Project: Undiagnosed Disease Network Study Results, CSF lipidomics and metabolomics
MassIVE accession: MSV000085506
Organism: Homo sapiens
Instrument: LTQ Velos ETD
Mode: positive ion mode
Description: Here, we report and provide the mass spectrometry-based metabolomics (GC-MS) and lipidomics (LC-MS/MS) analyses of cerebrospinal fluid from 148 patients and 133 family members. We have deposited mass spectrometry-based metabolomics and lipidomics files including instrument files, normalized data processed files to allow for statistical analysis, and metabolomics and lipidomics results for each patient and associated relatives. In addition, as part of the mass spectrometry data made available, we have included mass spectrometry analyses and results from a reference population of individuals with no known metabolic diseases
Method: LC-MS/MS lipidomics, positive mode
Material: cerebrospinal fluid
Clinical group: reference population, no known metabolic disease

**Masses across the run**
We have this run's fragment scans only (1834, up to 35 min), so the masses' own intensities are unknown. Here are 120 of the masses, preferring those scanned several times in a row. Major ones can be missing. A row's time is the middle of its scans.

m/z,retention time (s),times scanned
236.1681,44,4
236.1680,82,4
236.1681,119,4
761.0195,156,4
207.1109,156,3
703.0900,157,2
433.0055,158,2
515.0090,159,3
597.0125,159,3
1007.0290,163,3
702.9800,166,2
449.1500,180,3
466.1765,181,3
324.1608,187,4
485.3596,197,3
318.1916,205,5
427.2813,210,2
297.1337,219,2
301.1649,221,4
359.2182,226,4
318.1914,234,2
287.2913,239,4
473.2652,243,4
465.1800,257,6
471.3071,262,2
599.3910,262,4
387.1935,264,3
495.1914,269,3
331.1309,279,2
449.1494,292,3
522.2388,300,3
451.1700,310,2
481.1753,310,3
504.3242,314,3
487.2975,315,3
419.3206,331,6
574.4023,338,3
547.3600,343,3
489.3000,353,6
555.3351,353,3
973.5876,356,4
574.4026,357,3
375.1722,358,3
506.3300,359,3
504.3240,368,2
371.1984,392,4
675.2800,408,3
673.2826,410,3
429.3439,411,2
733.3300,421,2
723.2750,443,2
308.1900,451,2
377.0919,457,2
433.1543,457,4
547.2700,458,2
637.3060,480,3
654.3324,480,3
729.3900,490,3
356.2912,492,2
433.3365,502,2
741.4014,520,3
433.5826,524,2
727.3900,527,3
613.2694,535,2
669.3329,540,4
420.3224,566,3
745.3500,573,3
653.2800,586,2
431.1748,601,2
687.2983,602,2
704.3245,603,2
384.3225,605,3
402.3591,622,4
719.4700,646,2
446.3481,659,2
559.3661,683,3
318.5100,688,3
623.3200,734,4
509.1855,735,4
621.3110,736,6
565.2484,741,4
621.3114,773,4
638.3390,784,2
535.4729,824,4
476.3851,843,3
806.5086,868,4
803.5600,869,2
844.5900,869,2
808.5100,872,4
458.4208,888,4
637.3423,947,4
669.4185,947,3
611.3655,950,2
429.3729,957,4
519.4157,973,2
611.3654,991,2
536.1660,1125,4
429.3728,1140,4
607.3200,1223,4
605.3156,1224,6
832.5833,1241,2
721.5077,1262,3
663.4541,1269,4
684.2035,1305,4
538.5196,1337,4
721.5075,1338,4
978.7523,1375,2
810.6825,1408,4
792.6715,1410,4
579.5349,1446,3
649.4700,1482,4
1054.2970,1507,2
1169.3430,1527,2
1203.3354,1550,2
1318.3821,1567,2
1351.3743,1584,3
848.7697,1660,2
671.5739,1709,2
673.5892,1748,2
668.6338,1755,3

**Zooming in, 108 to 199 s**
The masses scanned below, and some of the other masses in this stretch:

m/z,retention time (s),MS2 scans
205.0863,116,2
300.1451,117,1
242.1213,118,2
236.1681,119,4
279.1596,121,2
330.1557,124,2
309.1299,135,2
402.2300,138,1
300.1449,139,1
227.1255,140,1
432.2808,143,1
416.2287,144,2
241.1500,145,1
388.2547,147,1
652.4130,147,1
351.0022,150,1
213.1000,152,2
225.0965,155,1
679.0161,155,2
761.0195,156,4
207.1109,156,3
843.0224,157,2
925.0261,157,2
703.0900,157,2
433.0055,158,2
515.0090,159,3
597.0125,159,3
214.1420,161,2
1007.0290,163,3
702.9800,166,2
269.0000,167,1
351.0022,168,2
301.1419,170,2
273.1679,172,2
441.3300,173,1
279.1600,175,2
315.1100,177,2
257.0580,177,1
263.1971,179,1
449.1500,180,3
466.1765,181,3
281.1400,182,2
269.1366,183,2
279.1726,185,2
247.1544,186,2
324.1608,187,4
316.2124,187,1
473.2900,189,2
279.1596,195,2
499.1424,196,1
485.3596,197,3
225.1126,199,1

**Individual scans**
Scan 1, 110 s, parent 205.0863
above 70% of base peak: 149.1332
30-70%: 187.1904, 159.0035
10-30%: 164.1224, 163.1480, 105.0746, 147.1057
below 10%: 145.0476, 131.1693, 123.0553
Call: Best ion formula, uncertain: C12H13O3+. A better scan would help confirm this. Some main peaks are unassigned, so the spectrum may be mixed.

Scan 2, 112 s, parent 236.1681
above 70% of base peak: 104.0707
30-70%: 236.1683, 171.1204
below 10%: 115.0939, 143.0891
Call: Tentative formulas, best first: C11H26NO2S+ 0.88. If right, neutral C11H25NO2S, [M+H]+. If C11H26NO2S+: assigned product ions: 171.1204 C10H19S+, 143.0891 C8H15S+, 104.0707 C4H10NO2+. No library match.

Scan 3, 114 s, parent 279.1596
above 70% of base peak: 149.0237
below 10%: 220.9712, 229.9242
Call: Likely formula C16H22O4 ([M+H]+, ion C16H23O4+). A better scan would help confirm this.
Peaks:
- 149.0237 C8H5O3+

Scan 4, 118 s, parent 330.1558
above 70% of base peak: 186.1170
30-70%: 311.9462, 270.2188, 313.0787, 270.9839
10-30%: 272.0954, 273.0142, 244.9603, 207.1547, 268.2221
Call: No confident formula. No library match.

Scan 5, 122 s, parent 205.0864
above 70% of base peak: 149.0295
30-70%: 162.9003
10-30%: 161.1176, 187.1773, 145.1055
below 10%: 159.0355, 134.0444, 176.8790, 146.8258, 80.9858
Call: Best ion formula, uncertain: C12H13O3+. A better scan would help confirm this. Some main peaks are unassigned, so the spectrum may be mixed.

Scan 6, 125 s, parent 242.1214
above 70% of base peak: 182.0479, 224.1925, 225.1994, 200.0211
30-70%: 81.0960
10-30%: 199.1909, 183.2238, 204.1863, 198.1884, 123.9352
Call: Best ion formula, uncertain: C12H20NO2S+. A better scan would help confirm this. Some main peaks are unassigned, so the spectrum may be mixed.

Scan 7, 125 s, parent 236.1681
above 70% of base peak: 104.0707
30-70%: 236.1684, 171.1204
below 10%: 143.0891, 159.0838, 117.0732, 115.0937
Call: Tentative formulas, best first: C11H26NO2S+ 0.86. If right, neutral C11H25NO2S, [M+H]+. If C11H26NO2S+: assigned ions: 171.1204 C10H19S+, 159.0838 C8H15OS+, 143.0891 C8H15S+, 117.0732 C6H13S+, 104.0707 C4H10NO2+. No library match.

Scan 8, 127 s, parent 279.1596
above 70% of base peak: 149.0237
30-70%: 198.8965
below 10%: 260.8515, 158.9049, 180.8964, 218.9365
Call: Likely formula C16H22O4 ([M+H]+, ion C16H23O4+).
Peaks:
- 149.0237 C8H5O3+
Possible structures for C16H22O4 [M+H]+ (probability):
- Dibutyl phthalate, CCCCOC(=O)c1ccccc1C(=O)OCCCC (0.35)
- Diisobutyl phthalate, CC(C)COC(=O)c1ccccc1C(=O)OCC(C)C (0.06)
- Octyl hydrogen phthalate, CCCCCCCCOC(=O)c1ccccc1C(=O)O (0.04)
- 2-Methyl butyl propyl phthalate, CCCOC(=O)c1ccccc1C(=O)OCC(C)CC (0.03)
- other (0.52)

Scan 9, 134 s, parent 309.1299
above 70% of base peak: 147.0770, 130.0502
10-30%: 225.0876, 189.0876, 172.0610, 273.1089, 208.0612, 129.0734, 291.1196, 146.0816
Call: Likely formula C11H20N2O8 ([M+H]+, ion C11H21N2O8+).
Peaks:
- 291.1196 C11H19N2O7+ (H2O lost)
- 273.1089 C11H17N2O6+ (2 H2O lost)
- 225.0876 C10H13N2O4+
- 208.0612 C10H10NO4+
- 189.0876 C7H13N2O4+
- 172.0610 C7H10NO4+
- 147.0770 C5H11N2O3+
- 146.0816 C6H12NO3+
- 130.0502 C5H8NO3+
Possible structures for C11H20N2O8 [M+H]+ (probability):
- NC(=O)CCC(NCC1(O)OCC(O)C(O)C1O)C(=O)O (0.12)
- NC(=O)CCC(NCC(=O)C(O)C(O)C(O)CO)C(=O)O (0.10)
- NC(=O)CCC(NC(C=O)C(O)C(O)C(O)CO)C(=O)O (in silico) (0.09)
- NC(=O)CCC(NC1OC(CO)C(O)C(O)C1O)C(=O)O (0.05)
- other (0.64)

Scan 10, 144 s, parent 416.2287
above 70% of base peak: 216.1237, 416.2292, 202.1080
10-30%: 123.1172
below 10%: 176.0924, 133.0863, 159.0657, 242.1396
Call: Best ion formula, uncertain: C20H34NO8+.
Peaks:
- 416.2292 precursor
- 242.1396 C12H20NO4+
- 216.1237 C10H18NO4+
- 202.1080 C9H16NO4+
- 176.0924 C7H14NO4+
- 159.0657 C7H11O4+
- 133.0863 C6H13O3+
- 123.1172 C9H15+

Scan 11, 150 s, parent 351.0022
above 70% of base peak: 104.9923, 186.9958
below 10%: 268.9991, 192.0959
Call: Likely salt cluster ion: C8H12O8Na5+.

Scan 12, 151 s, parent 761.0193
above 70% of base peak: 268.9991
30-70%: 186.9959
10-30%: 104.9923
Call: Likely salt cluster ion: C18H27O18Na10+.

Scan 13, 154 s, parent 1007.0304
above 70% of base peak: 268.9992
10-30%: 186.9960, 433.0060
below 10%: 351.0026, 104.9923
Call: Likely salt cluster ion: C24H36O24Na13+.

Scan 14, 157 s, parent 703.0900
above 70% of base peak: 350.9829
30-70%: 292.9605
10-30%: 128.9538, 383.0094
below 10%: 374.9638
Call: Tentative formulas, best first: C21H29N4O19P2+ 0.58. If right, neutral C21H28N4O19P2, [M+H]+. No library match.

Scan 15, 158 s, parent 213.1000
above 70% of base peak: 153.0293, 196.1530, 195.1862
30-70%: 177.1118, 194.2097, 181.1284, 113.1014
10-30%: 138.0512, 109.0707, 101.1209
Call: Small ions: 153.0293 C6H5N2O3+. No confident formula. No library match.

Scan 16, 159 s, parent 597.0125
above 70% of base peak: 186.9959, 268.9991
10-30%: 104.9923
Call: Likely salt cluster ion: C14H21O14Na8+.

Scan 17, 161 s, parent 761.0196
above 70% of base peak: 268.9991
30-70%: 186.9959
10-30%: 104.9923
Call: Likely salt cluster ion: C18H27O18Na10+.

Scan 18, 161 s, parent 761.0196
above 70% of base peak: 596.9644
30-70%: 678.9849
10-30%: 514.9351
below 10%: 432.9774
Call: Likely salt cluster ion: C18H27O18Na10+. A better scan would help confirm this.

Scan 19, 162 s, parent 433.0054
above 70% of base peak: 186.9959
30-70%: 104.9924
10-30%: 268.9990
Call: Likely salt cluster ion: C10H15O10Na6+.

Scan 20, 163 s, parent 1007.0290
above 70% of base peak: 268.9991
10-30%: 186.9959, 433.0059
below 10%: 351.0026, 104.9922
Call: Likely salt cluster ion: C24H36O24Na13+.

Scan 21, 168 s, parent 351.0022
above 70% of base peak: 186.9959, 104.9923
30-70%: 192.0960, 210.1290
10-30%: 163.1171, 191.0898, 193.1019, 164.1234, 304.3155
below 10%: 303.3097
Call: Likely salt cluster ion: C8H12O8Na5+. A better scan would help confirm this.

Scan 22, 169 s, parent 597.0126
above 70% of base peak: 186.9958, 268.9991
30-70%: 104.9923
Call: Likely salt cluster ion: C14H21O14Na8+.

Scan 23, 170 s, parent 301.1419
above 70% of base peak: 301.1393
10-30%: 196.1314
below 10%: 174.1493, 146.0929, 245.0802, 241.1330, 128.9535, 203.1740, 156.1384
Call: Mass differences fit C4H8 to 245.0802. Small ions: 174.1493 C9H20NO2+. No confident formula. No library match.

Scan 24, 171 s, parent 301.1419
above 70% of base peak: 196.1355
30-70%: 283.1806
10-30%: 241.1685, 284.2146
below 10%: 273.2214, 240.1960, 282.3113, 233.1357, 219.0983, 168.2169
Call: Composition C16H22NaO4+; not identified further. This ion alone may not settle the call.

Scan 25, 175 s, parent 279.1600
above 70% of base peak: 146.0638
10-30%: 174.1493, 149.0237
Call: Composition C16H23O4+; not identified further. A better scan would help confirm this.

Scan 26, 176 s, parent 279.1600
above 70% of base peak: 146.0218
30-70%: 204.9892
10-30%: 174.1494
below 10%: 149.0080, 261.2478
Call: Best ion formula, uncertain: C16H23O4+. A better scan would help confirm this. Some main peaks are unassigned, so the spectrum may be mixed.

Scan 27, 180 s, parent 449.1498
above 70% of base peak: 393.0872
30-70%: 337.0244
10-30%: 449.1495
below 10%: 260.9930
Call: Mass differences fit C4H8 to 393.0872. Tentative formulas, best first: C19H31O8P2+ 0.28. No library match.

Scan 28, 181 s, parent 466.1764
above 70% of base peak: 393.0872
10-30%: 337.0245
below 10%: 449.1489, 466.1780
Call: Tentative formulas, best first: C28H24N3O4+ 0.80. If C28H24N3O4+: assigned product ions: 449.1489 C28H21N2O4+, 393.0872 C24H13N2O4+. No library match.

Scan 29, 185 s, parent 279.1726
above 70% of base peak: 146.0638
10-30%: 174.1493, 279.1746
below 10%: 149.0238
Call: Small ions: 174.1493 C9H20NO2+. Tentative formulas, best first: C12H27N2O3S+ 0.24. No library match.

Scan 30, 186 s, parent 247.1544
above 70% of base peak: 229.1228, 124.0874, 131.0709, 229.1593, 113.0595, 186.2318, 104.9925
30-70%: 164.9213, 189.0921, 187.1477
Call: Best ion formula, uncertain: C12H23O5+. This spectrum alone may not be enough to confirm it.

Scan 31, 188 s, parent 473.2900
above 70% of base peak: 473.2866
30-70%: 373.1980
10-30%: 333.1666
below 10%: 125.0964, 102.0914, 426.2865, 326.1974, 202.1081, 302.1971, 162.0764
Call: Small ions: 125.0964 C8H13O+, 102.0914 C5H12NO+. No confident formula. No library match.

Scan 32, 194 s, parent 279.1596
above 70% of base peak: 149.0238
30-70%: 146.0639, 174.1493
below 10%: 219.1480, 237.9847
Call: Likely formula C16H22O4 ([M+H]+, ion C16H23O4+). A better scan would help confirm this.
Peaks:
- 149.0238 C8H5O3+

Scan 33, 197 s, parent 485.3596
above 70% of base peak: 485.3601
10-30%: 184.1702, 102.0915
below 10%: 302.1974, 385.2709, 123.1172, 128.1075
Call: Likely formula C26H48N2O6 ([M+H]+, ion C26H49N2O6+). Class: Piperidines.
Peaks:
- 485.3601 precursor
- 385.2709 C20H37N2O5+
- 302.1974 C15H28NO5+
- 184.1702 C11H22NO+
- 128.1075 C7H14NO+
- 123.1172 C9H15+
- 102.0915 C5H12NO+
Possible structures for C26H48N2O6 [M+H]+ (probability):
- CC1(C)CC(OC(=O)CCC(=O)OC2CC(C)(C)N(CCO)C(C)(C)C2)CC(C)(C)N1CCO (0.49)
- CCON1C(C)(C)CC(OC(=O)CCC(=O)OC2CC(C)(C)N(OCC)C(C)(C)C2)CC1(C)C (0.05)
- other (0.46)

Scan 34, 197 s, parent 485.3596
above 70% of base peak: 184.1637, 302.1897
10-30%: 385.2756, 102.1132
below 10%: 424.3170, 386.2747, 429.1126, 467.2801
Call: Composition C26H49N2O6+; not identified further. A better scan would help confirm this. Some main peaks are unassigned, so the spectrum may be mixed.

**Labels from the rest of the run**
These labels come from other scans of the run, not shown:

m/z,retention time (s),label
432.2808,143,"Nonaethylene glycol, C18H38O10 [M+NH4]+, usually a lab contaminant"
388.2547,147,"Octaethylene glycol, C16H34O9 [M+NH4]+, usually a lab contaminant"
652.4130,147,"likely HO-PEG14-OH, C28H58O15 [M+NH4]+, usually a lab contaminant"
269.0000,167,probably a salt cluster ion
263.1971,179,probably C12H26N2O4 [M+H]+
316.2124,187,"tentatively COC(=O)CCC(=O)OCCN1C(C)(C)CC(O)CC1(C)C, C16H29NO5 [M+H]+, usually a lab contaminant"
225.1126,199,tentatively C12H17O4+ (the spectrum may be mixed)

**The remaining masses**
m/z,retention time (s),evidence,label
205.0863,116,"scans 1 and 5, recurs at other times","tentatively C12H13O3+ (the spectrum may be mixed) (perhaps background, or a peak's tail)"
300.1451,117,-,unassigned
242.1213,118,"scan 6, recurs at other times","tentatively C12H20NO2S+ (the spectrum may be mixed) (perhaps background, or a peak's tail)"
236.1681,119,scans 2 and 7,unassigned
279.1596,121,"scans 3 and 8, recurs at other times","probably C16H22O4 [M+H]+ (perhaps background, or a peak's tail)"
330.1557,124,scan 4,unassigned
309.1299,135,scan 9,probably C11H20N2O8 [M+H]+
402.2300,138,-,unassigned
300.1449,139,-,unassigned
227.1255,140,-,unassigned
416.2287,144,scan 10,tentatively C20H34NO8+
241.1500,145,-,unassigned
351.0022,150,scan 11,probably a salt cluster ion
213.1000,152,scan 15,unassigned
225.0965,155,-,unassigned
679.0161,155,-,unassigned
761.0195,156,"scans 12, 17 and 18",probably a salt cluster ion
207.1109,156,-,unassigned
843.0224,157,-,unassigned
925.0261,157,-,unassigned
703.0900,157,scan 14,unassigned
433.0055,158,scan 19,probably a salt cluster ion
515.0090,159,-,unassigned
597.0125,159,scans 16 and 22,probably a salt cluster ion
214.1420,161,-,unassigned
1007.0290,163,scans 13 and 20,probably a salt cluster ion
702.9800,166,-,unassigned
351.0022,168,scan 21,probably a salt cluster ion
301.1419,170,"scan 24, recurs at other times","probably C16H22NaO4+ (perhaps background, or a peak's tail)"
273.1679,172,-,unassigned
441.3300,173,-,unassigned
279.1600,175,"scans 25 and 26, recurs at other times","probably C16H23O4+ (perhaps background, or a peak's tail)"
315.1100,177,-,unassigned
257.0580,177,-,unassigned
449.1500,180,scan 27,unassigned
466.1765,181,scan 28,unassigned
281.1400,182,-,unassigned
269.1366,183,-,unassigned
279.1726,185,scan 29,unassigned
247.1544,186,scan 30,tentatively C12H23O5+
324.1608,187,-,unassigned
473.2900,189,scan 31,unassigned
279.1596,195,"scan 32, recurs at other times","probably C16H22O4 [M+H]+ (perhaps background, or a peak's tail)"
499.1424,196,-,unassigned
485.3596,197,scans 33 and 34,probably C26H48N2O6 [M+H]+